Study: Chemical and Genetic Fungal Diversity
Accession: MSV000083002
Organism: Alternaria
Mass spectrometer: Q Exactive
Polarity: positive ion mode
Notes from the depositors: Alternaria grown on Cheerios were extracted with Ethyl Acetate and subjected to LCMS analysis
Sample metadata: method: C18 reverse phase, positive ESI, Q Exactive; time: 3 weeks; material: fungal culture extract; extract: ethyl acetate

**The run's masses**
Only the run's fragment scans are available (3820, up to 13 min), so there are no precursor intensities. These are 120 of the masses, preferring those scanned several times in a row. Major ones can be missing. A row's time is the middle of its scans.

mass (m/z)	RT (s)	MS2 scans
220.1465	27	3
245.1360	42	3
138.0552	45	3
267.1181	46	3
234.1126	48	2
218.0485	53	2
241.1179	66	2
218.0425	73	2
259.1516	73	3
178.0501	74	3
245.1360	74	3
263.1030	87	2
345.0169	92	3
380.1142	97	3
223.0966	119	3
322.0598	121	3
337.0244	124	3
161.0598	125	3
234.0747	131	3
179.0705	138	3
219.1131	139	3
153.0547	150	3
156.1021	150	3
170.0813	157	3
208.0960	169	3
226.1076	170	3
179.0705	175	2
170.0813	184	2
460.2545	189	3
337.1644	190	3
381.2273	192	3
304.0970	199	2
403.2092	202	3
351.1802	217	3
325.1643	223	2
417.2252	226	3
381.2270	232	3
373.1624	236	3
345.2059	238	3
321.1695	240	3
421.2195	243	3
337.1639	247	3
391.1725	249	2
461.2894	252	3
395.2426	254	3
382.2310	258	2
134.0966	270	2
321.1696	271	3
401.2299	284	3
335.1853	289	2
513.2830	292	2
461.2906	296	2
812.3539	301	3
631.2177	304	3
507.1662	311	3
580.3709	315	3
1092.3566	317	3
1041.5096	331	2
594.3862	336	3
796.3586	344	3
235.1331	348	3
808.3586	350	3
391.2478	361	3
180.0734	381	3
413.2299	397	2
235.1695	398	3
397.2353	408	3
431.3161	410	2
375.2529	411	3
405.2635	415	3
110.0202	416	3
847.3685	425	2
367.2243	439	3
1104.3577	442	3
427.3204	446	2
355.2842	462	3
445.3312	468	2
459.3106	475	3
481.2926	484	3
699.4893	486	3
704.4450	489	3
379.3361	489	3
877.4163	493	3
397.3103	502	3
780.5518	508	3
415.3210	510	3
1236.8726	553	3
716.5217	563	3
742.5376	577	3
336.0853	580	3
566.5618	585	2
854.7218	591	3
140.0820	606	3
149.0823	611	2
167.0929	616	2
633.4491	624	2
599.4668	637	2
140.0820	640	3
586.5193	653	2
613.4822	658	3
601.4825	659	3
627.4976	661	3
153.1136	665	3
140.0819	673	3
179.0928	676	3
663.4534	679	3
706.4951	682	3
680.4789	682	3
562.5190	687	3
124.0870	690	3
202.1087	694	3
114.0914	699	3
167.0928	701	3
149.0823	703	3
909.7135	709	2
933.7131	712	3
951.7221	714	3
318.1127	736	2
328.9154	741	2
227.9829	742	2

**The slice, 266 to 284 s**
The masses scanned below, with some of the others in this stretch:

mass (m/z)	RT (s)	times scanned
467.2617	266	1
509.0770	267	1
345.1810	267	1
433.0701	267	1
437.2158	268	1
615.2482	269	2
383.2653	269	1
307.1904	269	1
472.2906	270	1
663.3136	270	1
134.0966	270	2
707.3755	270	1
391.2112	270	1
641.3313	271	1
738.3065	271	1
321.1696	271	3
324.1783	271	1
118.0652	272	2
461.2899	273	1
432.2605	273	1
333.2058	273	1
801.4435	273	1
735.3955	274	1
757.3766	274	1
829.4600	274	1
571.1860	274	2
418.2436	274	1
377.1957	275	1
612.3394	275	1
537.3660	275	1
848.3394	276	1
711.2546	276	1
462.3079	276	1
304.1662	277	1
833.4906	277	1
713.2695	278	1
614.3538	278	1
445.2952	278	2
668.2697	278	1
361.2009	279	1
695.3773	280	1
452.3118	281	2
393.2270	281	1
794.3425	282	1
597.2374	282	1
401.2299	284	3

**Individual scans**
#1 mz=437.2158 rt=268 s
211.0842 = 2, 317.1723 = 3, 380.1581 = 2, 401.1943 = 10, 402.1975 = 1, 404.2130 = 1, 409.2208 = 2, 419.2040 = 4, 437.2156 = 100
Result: Likely Tentoxin, CC(C)CC1NC(=O)C(C)N(C)C(=O)CNC(=O)C(=Cc2ccccc2)N(C)C1=O or a close isomer (C22H30N4O4, [M+Na]+). A better scan would help confirm this.
Peaks:
437.2156: precursor
419.2040: C22H28N4NaO3+ loss of H2O
409.2208: C21H30N4NaO3+ loss of CO
380.1581: C19H23N3NaO4+ loss of C3H7N
317.1723: C17H26NaO4+
211.0842: C11H12N2NaO+

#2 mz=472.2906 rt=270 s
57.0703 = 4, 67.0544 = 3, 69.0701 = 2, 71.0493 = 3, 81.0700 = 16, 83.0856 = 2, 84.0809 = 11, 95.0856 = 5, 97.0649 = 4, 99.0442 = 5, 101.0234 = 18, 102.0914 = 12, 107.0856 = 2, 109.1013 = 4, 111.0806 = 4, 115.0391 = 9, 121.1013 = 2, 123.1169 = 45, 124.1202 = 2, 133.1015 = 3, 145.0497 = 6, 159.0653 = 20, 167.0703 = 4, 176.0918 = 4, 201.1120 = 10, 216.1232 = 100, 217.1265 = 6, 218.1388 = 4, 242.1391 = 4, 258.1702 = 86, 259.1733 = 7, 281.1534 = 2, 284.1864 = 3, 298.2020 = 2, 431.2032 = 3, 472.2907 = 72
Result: Best ion formula, uncertain: C24H42NO8+. A better scan would help confirm this.
Peaks:
472.2907: precursor
258.1702: C13H24NO4+
242.1391: C12H20NO4+
216.1232: C10H18NO4+
201.1120: C10H17O4+
176.0918: C7H14NO4+
159.0653: C7H11O4+
145.0497: C6H9O4+
123.1169: C9H15+
115.0391: C5H7O3+
111.0806: C7H11O+
102.0914: C5H12NO+
101.0234: C4H5O3+
99.0442: C5H7O2+
97.0649: C6H9O+
95.0856: C7H11+
84.0809: C5H10N+
81.0700: C6H9+

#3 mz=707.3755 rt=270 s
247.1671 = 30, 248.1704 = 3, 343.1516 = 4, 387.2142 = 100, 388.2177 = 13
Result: Tentative formulas, best first: C39H56NaO10+, score 0.39. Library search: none.

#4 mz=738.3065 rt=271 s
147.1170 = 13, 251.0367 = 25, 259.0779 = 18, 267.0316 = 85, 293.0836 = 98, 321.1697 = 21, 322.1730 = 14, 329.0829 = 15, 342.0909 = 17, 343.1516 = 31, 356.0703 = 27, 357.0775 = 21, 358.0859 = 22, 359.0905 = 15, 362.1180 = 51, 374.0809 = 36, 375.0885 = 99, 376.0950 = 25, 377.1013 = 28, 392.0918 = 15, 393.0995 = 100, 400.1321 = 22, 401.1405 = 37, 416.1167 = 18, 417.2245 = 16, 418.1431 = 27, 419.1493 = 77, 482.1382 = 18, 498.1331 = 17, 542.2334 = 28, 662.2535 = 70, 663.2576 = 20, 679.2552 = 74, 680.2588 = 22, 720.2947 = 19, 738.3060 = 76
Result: Mass differences fit H2O to 720.2947. Tentative formulas, best first: C46H44NO8+, score 0.74. If right, neutral C46H43NO8, [M+H]+. Under C46H44NO8+: fragment formulas: 720.2947 C46H42NO7+, 662.2535 C43H36NO6+, 542.2334 C36H32NO4+, 498.1331 C32H20NO5+, 482.1382 C32H20NO4+, 419.1493 C25H23O6+, 418.1431 C28H20NO3+, 400.1321 C28H18NO2+, 392.0918 C25H14NO4+, 377.1013 C22H17O6+, 362.1180 C25H16NO2+, 359.0905 C22H15O5+, 321.1697 C18H25O5+, 147.1170 C11H15+. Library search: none.

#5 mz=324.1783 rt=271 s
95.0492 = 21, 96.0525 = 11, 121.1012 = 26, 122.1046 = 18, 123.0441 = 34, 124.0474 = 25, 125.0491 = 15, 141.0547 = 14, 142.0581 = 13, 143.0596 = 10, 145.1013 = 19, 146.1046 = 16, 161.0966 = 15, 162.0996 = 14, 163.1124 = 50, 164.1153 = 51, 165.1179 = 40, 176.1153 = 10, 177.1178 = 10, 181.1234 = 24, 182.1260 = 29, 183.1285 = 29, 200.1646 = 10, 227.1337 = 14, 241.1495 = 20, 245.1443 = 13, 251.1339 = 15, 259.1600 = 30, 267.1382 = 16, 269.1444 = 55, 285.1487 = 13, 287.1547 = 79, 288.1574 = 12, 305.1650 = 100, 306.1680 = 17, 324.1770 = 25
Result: Best ion formula, uncertain: C15H27NNaO5+. A better scan would help confirm this. Much of the strong signal is not assigned to this ion.

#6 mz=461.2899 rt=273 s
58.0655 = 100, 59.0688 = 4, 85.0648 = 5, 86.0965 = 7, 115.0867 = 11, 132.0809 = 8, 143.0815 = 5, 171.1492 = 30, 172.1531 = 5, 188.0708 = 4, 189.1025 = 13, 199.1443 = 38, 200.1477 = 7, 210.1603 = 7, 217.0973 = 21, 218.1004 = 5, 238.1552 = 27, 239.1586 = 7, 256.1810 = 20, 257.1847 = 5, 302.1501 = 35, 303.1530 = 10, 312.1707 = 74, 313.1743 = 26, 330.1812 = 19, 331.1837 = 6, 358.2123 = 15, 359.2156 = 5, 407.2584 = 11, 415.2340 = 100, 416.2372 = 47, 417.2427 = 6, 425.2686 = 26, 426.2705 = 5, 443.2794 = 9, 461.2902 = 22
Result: Ion formula C27H41O6+; adduct and structure open. A better scan would help confirm this. Much of the strong signal is not assigned to this ion.

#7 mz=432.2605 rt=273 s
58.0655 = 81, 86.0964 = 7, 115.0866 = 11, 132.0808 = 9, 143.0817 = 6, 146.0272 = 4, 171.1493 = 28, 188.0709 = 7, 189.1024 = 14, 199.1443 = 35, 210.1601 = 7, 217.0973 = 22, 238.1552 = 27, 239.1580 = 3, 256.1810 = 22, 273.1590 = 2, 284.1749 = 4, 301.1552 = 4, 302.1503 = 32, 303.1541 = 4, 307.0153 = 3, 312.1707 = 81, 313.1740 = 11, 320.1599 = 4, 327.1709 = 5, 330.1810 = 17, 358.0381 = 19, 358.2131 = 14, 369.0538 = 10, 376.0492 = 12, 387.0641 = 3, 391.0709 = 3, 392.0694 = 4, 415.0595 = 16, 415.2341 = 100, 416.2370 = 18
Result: Elutes with scan 1, and together they fit one molecule, C22H30N4O4, as [M+Na]+ there and [M+NH4]+ here. Tentatively Tentoxin, CC(C)CC1NC(=O)C(C)N(C)C(=O)CNC(=O)C(=Cc2ccccc2)N(C)C1=O or a related isomer (C22H30N4O4, [M+NH4]+). Class: Carboxylic acids and derivatives.
Peaks:
415.2341: C22H31N4O4+ loss of NH3
358.2131: C20H28N3O3+ loss of C2H6N2O
330.1810: C18H24N3O3+
327.1709: C19H23N2O3+
320.1599: C16H22N3O4+
312.1707: C18H22N3O2+
302.1503: C16H20N3O3+
256.1810: C16H22N3+
238.1552: C12H20N3O2+
217.0973: C12H13N2O2+
210.1601: C11H20N3O+
199.1443: C10H19N2O2+
189.1024: C11H13N2O+
188.0709: C11H10NO2+
171.1493: C9H19N2O+
143.0817: C6H11N2O2+
132.0808: C9H10N+
115.0866: C5H11N2O+
86.0964: C5H12N+
58.0655: C3H8N+

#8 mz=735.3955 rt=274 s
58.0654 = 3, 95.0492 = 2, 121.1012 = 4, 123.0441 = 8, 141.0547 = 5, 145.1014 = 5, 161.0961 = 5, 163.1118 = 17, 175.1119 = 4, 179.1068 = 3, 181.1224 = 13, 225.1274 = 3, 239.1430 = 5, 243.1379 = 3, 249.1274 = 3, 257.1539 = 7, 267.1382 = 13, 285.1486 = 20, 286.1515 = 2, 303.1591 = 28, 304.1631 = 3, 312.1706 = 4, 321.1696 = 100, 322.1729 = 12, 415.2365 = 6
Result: Fragments with one fitting formula: 163.1118 C11H15O+, 123.0441 C7H7O2+. No confident formula. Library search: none.

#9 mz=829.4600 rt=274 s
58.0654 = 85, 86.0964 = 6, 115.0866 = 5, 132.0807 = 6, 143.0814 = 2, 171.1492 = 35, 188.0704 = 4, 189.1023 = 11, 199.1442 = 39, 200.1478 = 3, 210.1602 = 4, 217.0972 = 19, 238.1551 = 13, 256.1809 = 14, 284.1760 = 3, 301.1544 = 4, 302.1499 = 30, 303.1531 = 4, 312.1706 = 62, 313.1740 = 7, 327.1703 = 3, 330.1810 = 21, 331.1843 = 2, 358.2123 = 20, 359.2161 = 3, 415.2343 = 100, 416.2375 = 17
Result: Best ion formula, uncertain: C44H61N8O8+.
Peaks:
358.2123: C20H28N3O3+
330.1810: C18H24N3O3+
312.1706: C18H22N3O2+
302.1499: C16H20N3O3+
256.1809: C16H22N3+
238.1551: C12H20N3O2+
217.0972: C12H13N2O2+
199.1442: C10H19N2O2+
189.1023: C11H13N2O+
171.1492: C9H19N2O+
132.0807: C9H10N+
115.0866: C5H11N2O+
86.0964: C5H12N+
58.0654: C3H8N+

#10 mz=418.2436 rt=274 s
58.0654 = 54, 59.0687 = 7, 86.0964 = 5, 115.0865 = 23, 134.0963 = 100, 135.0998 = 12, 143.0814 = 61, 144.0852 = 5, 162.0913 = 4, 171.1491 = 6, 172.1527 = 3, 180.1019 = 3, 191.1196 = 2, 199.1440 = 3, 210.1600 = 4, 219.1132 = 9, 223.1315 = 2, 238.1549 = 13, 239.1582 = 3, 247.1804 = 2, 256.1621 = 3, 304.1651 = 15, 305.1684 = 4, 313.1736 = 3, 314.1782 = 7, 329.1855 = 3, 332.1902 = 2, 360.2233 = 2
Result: Best ion formula, uncertain: C20H36NO8+. Another ion of the same compound would help confirm this.
Peaks:
162.0913: C10H12NO+
134.0963: C9H12N+
86.0964: C5H12N+
58.0654: C3H8N+

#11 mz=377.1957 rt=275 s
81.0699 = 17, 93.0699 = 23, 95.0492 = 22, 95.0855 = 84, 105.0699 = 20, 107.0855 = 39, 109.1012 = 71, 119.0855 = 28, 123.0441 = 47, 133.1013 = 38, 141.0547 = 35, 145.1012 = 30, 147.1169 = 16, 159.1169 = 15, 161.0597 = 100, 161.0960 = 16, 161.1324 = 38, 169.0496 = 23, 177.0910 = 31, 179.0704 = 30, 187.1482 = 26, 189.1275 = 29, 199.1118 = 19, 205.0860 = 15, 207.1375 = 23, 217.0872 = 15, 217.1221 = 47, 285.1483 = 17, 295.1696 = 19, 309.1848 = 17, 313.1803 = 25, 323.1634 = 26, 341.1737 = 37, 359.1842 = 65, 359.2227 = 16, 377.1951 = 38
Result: Ion formula C21H29O6+; adduct and structure open.
Peaks:
377.1951: precursor
359.1842: C21H27O5+ loss of H2O
341.1737: C21H25O4+ loss of 2 H2O
323.1634: C21H23O3+ loss of 3 H2O
313.1803: C20H25O3+ loss of CH2O2 + H2O
295.1696: C20H23O2+
285.1483: C18H21O3+ loss of C3H8O3
217.1221: C14H17O2+
207.1375: C13H19O2+
205.0860: C12H13O3+
199.1118: C14H15O+
189.1275: C13H17O+
187.1482: C14H19+
179.0704: C10H11O3+
177.0910: C11H13O2+
169.0496: C8H9O4+
161.1324: C12H17+
161.0960: C11H13O+
161.0597: C10H9O2+
159.1169: C12H15+
147.1169: C11H15+
145.1012: C11H13+
141.0547: C7H9O3+
133.1013: C10H13+
123.0441: C7H7O2+
119.0855: C9H11+
109.1012: C8H13+
107.0855: C8H11+
105.0699: C8H9+
95.0855: C7H11+
95.0492: C6H7O+
93.0699: C7H9+
81.0699: C6H9+

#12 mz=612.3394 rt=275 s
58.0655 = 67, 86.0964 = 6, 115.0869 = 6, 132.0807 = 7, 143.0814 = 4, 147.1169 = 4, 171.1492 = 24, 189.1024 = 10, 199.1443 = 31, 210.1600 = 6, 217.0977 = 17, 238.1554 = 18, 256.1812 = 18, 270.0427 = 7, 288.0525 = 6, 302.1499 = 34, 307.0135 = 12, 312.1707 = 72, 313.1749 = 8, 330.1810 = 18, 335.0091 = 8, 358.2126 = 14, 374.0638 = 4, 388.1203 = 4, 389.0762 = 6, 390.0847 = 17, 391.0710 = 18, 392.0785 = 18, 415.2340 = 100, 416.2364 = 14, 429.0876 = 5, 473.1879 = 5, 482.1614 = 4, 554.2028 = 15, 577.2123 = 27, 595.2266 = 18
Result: Fragments with one fitting formula: 171.1492 C9H19N2O+, 132.0807 C9H10N+, 115.0869 C5H11N2O+, 86.0964 C5H12N+, 58.0655 C3H8N+. No confident formula. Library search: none.

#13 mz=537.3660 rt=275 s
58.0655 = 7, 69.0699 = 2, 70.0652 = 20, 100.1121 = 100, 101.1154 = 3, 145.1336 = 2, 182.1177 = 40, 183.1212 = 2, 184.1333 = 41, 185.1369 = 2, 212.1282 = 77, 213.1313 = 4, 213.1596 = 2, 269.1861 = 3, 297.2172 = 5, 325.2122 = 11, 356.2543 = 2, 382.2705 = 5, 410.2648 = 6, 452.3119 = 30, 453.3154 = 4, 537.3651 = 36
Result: Ion C28H49N4O6+, likely [M+H]+ of C28H48N4O6; structure open. Class: Peptidomimetics.
Peaks:
537.3651: precursor
452.3119: C24H42N3O5+ loss of C4H7NO
410.2648: C21H36N3O5+
382.2705: C20H36N3O4+
325.2122: C17H29N2O4+
297.2172: C16H29N2O3+
212.1282: C11H18NO3+
184.1333: C10H18NO2+
182.1177: C10H16NO2+
100.1121: C6H14N+
70.0652: C4H8N+
58.0655: C3H8N+

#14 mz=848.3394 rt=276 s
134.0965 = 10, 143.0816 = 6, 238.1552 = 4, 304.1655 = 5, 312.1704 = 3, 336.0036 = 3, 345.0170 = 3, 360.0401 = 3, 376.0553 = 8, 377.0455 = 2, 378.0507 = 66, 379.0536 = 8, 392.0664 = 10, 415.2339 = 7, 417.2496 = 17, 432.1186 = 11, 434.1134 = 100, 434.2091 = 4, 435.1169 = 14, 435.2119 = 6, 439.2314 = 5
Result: Fragments with one fitting formula: 143.0816 C6H11N2O2+, 134.0965 C9H12N+. No confident formula. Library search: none.

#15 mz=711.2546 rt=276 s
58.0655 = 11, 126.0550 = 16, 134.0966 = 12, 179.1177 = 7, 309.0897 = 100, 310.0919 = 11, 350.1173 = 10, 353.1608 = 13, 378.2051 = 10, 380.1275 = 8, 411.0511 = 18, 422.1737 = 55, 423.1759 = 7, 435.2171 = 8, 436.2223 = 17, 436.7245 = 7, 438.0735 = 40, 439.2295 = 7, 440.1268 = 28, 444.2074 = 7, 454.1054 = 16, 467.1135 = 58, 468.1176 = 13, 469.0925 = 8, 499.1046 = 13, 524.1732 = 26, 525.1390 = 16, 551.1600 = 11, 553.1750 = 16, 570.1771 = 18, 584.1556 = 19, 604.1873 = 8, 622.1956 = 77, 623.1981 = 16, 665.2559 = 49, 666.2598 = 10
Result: Fragments with one fitting formula: 134.0966 C9H12N+, 126.0550 C6H8NO2+, 58.0655 C3H8N+. No confident formula. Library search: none.

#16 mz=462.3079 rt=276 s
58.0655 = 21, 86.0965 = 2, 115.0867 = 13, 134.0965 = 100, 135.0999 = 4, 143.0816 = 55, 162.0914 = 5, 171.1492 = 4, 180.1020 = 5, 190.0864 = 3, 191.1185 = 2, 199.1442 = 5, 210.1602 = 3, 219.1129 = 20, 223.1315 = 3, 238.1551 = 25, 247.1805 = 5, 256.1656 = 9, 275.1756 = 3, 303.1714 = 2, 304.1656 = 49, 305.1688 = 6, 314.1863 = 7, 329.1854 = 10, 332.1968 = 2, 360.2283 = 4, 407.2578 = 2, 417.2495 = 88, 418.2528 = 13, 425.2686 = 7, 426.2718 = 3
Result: Mass differences fit C2H7N to 417.2495. Fragments with one fitting formula: 143.0816 C6H11N2O2+, 134.0965 C9H12N+, 115.0867 C5H11N2O+, 58.0655 C3H8N+. Tentative formulas, best first: C24H40N5O4+, score 0.31. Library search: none.

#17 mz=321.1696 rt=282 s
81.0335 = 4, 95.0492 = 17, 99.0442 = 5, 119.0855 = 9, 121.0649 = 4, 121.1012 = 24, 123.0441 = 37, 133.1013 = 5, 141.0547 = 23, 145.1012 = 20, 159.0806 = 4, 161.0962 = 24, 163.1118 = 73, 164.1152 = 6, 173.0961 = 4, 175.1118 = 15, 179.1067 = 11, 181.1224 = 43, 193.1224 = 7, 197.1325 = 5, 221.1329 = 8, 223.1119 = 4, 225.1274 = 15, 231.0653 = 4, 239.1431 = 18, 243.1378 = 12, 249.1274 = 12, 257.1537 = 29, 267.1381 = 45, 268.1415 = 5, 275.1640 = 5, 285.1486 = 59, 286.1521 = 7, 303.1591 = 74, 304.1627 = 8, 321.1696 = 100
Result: Ion C18H25O5+, likely [M+H]+ of C18H24O5; structure open.
Peaks:
321.1696: precursor
303.1591: C18H23O4+ loss of H2O
285.1486: C18H21O3+ loss of 2 H2O
275.1640: C17H23O3+ loss of CH2O2
267.1381: C18H19O2+ loss of 3 H2O
257.1537: C17H21O2+ loss of CH2O2 + H2O
249.1274: C18H17O+
243.1378: C16H19O2+ loss of C2H6O3
239.1431: C17H19O+
225.1274: C16H17O+
223.1119: C16H15O+
221.1329: C17H17+
197.1325: C15H17+
193.1224: C12H17O2+
181.1224: C11H17O2+
179.1067: C11H15O2+
175.1118: C12H15O+
173.0961: C12H13O+
163.1118: C11H15O+
161.0962: C11H13O+
159.0806: C11H11O+
145.1012: C11H13+
141.0547: C7H9O3+
133.1013: C10H13+
123.0441: C7H7O2+
121.1012: C9H13+
121.0649: C8H9O+
119.0855: C9H11+
99.0442: C5H7O2+
95.0492: C6H7O+
81.0335: C5H5O+
Structure candidates for C18H24O5 [M+H]+, most likely first:
CC12CCC3C(CCC4(O)C(O)C(=O)C=CC34O)C1CCC2=O 4%
Tricycloalternarene L, CC(CCC(=O)O)C1=CCC2(C)OC3=C(CC12)C(=O)CCC3O 3%
Tricycloalternarene a, CC(CCC(=O)O)C1=CCC2(C)OC3=C(CC12)C(=O)C(O)CC3 3%
none of these 90%

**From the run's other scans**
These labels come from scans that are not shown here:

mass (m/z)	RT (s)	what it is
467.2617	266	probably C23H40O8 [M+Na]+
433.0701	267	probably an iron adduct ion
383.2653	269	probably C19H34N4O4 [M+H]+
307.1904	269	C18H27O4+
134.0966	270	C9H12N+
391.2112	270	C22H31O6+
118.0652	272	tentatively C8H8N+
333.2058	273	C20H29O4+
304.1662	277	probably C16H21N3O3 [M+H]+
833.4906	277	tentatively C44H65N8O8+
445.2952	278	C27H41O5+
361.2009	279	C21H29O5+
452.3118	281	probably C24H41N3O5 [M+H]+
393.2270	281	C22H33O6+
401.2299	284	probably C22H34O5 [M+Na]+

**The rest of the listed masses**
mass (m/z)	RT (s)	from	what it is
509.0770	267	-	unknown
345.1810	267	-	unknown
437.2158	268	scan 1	likely Tentoxin or an isomer, C22H30N4O4 [M+Na]+
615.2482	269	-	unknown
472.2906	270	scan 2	tentatively C24H42NO8+
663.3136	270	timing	probably [2M+Na]+ of the molecule that gives 321.1696 (C18H24O5)
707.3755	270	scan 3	unknown
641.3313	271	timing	probably [2M+H]+ of the molecule that gives 321.1696 (C18H24O5)
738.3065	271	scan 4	unknown
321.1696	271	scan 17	probably C18H24O5 [M+H]+
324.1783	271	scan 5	tentatively C15H27NNaO5+ (the spectrum may be mixed)
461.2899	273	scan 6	probably C27H41O6+ (the spectrum may be mixed)
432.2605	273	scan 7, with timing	probably [M+NH4]+ of the molecule that gives 437.2158 (likely Tentoxin or an isomer)
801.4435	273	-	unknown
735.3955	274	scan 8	unknown
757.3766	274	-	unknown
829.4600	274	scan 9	tentatively C44H61N8O8+
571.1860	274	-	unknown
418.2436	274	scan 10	tentatively C20H36NO8+
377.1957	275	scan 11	C21H29O6+
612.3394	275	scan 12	unknown
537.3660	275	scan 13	probably C28H48N4O6 [M+H]+
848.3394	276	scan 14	unknown
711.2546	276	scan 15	unknown
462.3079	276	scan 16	unknown
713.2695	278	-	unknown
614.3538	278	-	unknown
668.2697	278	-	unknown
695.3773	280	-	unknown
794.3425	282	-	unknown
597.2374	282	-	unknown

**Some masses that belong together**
- At 268 s, 2 masses probably come from one molecule, likely Tentoxin or an isomer (C22H30N4O4): 437.2158 [M+Na]+ and 432.2605 [M+NH4]+.
- At 271 s, 3 masses probably come from one molecule, C18H24O5: 321.1696 [M+H]+, 641.3313 [2M+H]+ and 663.3136 [2M+Na]+.